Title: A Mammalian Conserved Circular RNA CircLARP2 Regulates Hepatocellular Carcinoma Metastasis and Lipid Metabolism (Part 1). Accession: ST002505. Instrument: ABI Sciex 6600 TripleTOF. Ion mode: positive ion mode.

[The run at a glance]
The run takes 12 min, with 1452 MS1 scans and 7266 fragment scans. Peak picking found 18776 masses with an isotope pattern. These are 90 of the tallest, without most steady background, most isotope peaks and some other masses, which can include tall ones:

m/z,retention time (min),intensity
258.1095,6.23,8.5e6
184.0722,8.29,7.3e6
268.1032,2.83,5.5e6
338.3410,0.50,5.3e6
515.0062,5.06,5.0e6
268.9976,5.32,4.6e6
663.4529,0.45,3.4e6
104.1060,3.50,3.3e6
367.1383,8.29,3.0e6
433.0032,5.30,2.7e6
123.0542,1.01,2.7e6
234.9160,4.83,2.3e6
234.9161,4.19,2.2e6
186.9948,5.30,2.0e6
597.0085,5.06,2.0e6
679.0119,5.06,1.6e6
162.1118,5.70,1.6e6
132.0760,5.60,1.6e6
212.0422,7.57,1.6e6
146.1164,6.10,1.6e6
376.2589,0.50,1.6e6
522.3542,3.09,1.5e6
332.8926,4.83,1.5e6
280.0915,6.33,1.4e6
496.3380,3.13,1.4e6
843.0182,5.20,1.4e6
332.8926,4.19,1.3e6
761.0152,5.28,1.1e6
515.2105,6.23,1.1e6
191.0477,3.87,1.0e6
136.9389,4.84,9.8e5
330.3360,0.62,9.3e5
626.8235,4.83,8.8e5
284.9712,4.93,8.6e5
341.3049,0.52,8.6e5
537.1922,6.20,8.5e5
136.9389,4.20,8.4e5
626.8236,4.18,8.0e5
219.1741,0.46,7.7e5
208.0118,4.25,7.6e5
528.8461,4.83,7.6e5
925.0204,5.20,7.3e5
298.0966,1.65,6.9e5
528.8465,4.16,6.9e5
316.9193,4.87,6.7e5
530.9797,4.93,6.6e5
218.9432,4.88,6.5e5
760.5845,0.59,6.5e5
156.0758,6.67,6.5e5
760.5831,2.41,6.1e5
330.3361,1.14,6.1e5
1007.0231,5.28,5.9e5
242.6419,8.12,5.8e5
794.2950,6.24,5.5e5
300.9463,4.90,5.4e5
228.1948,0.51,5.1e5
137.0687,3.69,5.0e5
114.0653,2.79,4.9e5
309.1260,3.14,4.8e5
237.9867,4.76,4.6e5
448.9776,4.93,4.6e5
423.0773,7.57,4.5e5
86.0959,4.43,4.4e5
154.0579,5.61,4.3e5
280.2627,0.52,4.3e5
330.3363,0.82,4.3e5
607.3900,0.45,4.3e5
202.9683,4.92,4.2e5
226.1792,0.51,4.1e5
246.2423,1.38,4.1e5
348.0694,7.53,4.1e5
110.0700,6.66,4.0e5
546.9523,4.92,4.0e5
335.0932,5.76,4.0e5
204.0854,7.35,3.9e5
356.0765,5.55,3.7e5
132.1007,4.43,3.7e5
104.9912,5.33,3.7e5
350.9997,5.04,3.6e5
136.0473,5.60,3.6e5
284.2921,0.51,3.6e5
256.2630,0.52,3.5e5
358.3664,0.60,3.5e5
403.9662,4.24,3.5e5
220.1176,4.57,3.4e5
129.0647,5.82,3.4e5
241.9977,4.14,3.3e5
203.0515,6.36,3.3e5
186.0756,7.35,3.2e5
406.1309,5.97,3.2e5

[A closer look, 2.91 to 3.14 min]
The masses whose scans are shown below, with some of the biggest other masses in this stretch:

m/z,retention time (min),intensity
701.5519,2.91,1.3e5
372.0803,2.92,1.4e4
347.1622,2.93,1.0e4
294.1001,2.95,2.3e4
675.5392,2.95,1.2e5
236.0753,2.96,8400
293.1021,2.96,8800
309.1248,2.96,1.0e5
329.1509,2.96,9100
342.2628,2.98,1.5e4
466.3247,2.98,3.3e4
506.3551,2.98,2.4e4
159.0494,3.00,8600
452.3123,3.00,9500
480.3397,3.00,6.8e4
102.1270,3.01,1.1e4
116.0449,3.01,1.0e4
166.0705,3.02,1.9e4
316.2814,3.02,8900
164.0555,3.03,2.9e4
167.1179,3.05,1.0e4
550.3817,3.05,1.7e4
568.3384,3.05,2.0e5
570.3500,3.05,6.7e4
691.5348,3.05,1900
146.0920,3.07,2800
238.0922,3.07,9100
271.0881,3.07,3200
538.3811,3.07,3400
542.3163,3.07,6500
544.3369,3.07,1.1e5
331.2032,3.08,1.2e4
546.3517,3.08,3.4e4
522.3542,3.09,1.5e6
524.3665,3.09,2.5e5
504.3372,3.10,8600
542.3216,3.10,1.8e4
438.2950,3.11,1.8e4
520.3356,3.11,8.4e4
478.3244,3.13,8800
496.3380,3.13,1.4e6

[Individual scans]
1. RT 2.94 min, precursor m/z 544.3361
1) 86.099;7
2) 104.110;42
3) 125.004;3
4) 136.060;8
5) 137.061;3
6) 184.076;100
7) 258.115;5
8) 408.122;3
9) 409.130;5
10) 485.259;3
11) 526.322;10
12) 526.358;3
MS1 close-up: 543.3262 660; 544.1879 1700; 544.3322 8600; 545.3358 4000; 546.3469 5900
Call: Ion formula C26H52NNaO7P+; adduct and structure open. Class: Glycerophospholipids. This ion alone may not settle the call.
Annotated peaks:
  136.060: C4H10NO4+
  184.076: C12H10NO+
  526.322: C26H50NNaO6P+ (H2O lost)

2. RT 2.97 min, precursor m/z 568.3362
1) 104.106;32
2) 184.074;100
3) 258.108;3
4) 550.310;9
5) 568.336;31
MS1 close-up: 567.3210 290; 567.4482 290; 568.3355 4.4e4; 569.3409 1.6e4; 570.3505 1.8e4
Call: Ion formula C28H52NNaO7P+; adduct and structure open. Class: Glycerophospholipids. This ion alone may not settle the call.
Annotated peaks:
  104.106: C5H14NO+
  568.336: C28H52NNaO7P+ (precursor)

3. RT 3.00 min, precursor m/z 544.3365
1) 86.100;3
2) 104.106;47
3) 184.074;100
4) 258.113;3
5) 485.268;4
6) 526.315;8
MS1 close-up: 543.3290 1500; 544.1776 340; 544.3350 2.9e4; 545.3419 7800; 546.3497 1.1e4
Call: Ion formula C26H52NNaO7P+; adduct and structure open. Class: Glycerophospholipids. This ion alone may not settle the call.
Annotated peaks:
  104.106: C5H14NO+

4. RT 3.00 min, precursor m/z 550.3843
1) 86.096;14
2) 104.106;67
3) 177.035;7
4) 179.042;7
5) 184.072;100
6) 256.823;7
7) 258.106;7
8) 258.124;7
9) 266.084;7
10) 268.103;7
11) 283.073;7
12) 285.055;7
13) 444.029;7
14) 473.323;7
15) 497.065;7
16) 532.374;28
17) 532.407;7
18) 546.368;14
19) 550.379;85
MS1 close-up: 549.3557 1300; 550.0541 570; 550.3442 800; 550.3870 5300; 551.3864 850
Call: LPC 20:1, C28H56NO7P, [M+H]+; lysophosphatidylcholine by its class-specific fragments.
Annotated peaks:
  86.096: C5H12N+
  104.106: C5H14NO+
  184.072: C5H15NO4P+
  258.124: C12H21NO3P+
  532.374: C28H55NO6P+ (H2O lost)

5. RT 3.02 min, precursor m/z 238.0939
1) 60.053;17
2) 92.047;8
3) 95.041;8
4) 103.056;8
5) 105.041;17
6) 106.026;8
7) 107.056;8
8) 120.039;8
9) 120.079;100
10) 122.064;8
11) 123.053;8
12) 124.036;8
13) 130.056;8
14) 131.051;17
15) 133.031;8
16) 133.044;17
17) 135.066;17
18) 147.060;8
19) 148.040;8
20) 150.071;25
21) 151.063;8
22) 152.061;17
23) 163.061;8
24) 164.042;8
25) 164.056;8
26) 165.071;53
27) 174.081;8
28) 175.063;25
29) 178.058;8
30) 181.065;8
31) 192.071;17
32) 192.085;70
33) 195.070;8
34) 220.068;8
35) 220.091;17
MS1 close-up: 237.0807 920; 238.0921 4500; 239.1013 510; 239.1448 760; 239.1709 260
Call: Ion formula C9H12N5O3+; adduct and structure open. A better scan would help confirm this.

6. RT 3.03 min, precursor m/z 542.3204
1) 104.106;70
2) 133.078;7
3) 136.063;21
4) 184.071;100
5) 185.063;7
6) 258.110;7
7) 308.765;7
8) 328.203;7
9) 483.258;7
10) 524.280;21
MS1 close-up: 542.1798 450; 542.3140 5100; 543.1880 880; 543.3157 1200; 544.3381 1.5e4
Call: Ion formula probably C26H50NNaO7P+. This ion alone may not settle the call.
Annotated peaks:
  104.106: C5H14NO+

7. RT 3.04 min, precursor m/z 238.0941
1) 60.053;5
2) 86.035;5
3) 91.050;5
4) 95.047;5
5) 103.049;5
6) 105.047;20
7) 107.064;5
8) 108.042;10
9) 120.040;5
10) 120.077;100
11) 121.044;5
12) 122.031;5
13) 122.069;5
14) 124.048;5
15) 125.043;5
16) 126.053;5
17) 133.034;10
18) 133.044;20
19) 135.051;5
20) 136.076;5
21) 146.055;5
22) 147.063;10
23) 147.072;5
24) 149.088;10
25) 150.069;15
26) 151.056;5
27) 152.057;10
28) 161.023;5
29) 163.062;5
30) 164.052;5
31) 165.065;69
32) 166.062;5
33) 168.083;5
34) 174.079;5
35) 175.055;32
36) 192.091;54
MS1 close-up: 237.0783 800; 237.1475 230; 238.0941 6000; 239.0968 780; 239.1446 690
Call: Ion formula probably C9H12N5O3+.

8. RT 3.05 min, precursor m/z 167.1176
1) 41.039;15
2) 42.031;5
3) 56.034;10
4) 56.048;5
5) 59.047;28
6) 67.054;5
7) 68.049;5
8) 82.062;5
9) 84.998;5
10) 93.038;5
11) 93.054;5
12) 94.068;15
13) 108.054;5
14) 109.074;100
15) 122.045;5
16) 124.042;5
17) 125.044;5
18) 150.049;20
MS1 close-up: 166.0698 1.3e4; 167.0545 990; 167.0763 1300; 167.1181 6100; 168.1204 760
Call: Ion formula C9H15N2O+; adduct and structure open.
Annotated peaks:
  41.039: C3H5+ (C6H10N2O lost)
  67.054: C5H7+ (C4H8N2O lost)
  68.049: C4H6N+ (C5H9NO lost)
  109.074: C6H9N2+ (C3H6O lost)

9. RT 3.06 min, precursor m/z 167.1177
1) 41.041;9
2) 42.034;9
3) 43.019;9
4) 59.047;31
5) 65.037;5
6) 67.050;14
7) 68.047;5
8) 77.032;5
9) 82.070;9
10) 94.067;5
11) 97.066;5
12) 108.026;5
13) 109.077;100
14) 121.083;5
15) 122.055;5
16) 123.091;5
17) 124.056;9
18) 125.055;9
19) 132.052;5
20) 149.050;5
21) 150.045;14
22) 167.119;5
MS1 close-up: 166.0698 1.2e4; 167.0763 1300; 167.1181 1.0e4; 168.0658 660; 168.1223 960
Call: Ion formula probably C9H15N2O+. This spectrum alone may not be enough to confirm it.
Annotated peaks:
  42.034: C2H4N+ (C7H11NO lost)
  97.066: C6H9O+ (C3H6N2 lost)
  109.077: C6H9N2+ (C3H6O lost)
  123.091: C7H11N2+ (C2H4O lost)
  167.119: C9H15N2O+ (precursor)

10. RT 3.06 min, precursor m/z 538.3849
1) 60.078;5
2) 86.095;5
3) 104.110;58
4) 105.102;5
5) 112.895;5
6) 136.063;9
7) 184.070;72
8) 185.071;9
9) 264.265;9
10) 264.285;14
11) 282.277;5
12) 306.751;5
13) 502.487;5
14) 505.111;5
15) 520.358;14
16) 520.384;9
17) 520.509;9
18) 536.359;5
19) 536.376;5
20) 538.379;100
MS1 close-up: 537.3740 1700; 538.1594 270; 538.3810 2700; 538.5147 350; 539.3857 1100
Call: Small ions: 105.102 C4H13N2O+, 86.095 C5H12N+.

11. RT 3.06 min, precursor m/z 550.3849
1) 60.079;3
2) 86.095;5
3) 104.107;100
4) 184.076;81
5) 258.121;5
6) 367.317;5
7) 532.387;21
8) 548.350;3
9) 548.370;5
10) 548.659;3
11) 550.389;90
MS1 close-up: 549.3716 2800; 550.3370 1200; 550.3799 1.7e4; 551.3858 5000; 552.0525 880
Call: Likely the lipid LPC 20:1 (C28H56NO7P, [M+H]+).
Annotated peaks:
  86.095: C5H12N+
  104.107: C5H14NO+
  184.076: C12H10NO+
  367.317: C23H43O3+ (C5H14NO4P lost)
  550.389: C28H57NO7P+ (precursor)

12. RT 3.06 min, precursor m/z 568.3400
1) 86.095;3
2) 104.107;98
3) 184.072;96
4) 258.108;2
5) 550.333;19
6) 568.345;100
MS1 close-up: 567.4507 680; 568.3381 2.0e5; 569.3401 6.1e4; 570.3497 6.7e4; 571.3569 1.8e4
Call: Fragments are those of a lysophosphatidylcholine. Mass fits LPC 22:6, C30H50NO7P, as [M+H]+. The chain is known only by its carbons and double bonds.
Annotated peaks:
  104.107: C5H14NO+
  184.072: C5H15NO4P+
  550.333: C30H49NO6P+ (H2O lost)
  568.345: C30H51NO7P+ (precursor)

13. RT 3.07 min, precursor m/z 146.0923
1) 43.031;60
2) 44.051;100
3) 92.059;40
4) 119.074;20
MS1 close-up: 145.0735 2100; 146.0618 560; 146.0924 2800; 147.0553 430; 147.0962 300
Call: Ion formula probably C5H12N3O2+. Much of the strong signal is not assigned to this ion.

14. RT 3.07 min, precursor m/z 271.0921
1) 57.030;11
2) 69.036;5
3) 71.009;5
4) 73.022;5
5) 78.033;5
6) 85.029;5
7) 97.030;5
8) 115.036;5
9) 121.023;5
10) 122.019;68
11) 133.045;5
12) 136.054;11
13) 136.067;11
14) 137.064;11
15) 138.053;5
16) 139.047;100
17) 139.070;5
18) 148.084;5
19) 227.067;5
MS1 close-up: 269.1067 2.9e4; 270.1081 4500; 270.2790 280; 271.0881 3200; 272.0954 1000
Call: Likely formula C11H14N2O6 ([M+H]+, ion C11H15N2O6+). Much of the strong signal is not assigned to this ion.

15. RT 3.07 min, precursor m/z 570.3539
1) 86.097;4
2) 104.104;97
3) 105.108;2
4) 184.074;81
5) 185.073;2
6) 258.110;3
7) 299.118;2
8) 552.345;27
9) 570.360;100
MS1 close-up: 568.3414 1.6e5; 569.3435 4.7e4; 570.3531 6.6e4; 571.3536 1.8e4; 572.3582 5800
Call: Ion formula C30H53NO7P+; adduct and structure open. Class: Glycerophospholipids.
Annotated peaks:
  86.097: C5H12N+
  552.345: C30H51NO6P+ (H2O lost)
  570.360: C30H53NO7P+ (precursor)

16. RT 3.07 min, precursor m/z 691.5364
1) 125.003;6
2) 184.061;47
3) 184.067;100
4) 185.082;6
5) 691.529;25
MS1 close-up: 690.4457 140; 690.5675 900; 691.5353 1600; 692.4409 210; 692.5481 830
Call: Ion formula probably C37H76N2O7P+. A better scan would help confirm this.

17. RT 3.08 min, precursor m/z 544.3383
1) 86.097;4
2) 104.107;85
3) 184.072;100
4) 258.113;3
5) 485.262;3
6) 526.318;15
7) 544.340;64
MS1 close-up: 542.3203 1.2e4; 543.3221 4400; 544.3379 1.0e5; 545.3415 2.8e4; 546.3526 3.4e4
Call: Ion formula C26H52NNaO7P+; adduct and structure open. Class: Glycerophospholipids. This ion alone may not settle the call.
Annotated peaks:
  86.097: C5H12N+
  104.107: C5H14NO+
  544.340: C26H52NNaO7P+ (precursor)

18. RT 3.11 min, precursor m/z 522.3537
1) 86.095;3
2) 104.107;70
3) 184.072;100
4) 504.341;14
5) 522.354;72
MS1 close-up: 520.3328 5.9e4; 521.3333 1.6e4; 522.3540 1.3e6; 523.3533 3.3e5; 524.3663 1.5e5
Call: Lipid: LPC 18:1 (C26H52NO7P, [M+H]+).
Annotated peaks:
  104.107: C5H14NO+
  184.072: C5H15NO4P+
  504.341: C26H51NO6P+ (H2O lost)
  522.354: C26H53NO7P+ (precursor)

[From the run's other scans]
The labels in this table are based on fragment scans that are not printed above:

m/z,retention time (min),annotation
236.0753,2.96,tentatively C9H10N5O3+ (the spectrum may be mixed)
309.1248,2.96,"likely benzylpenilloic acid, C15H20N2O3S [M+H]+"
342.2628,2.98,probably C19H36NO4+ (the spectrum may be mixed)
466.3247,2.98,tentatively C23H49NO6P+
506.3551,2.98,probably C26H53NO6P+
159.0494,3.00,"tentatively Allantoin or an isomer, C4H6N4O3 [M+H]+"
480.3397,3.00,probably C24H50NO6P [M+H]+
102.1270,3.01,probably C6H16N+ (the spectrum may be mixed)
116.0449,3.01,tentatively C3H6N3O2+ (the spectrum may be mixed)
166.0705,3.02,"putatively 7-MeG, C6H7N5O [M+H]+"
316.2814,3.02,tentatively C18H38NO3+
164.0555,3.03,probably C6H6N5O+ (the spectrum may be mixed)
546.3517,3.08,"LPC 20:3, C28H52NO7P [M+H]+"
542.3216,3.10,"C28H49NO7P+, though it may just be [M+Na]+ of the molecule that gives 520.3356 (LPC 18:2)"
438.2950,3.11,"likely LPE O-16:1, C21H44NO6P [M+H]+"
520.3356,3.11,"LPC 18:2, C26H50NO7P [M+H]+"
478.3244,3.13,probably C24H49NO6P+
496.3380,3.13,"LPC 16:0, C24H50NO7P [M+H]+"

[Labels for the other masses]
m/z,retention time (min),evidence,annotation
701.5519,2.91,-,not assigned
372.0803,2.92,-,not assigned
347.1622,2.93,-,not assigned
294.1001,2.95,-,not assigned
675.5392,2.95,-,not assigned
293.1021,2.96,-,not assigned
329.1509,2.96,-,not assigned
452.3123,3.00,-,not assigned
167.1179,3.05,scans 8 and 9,C9H15N2O+
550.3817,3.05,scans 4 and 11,"LPC 20:1, C28H56NO7P [M+H]+"
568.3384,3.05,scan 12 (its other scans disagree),"LPC 22:6, C30H50NO7P [M+H]+"
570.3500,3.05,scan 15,C30H53NO7P+
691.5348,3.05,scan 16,tentatively C37H76N2O7P+
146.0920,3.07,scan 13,tentatively C5H12N3O2+ (the spectrum may be mixed)
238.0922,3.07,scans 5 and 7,probably C9H12N5O3+
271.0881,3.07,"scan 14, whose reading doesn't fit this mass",not assigned
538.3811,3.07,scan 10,not assigned
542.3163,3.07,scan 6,tentatively C26H50NNaO7P+
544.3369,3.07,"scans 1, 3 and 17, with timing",probably [M+Na]+ of the molecule that gives 522.3542 (LPC 18:1)
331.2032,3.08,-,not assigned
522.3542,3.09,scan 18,"LPC 18:1, C26H52NO7P [M+H]+"
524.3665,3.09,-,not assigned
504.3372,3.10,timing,probably an in-source fragment of the molecule that gives 522.3542 (LPC 18:1)

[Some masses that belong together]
- At 3.09 min, 3 masses probably come from one molecule, LPC 18:1 (C26H52NO7P): 522.3542 [M+H]+, 544.3369 [M+Na]+ and 504.3372 fragment.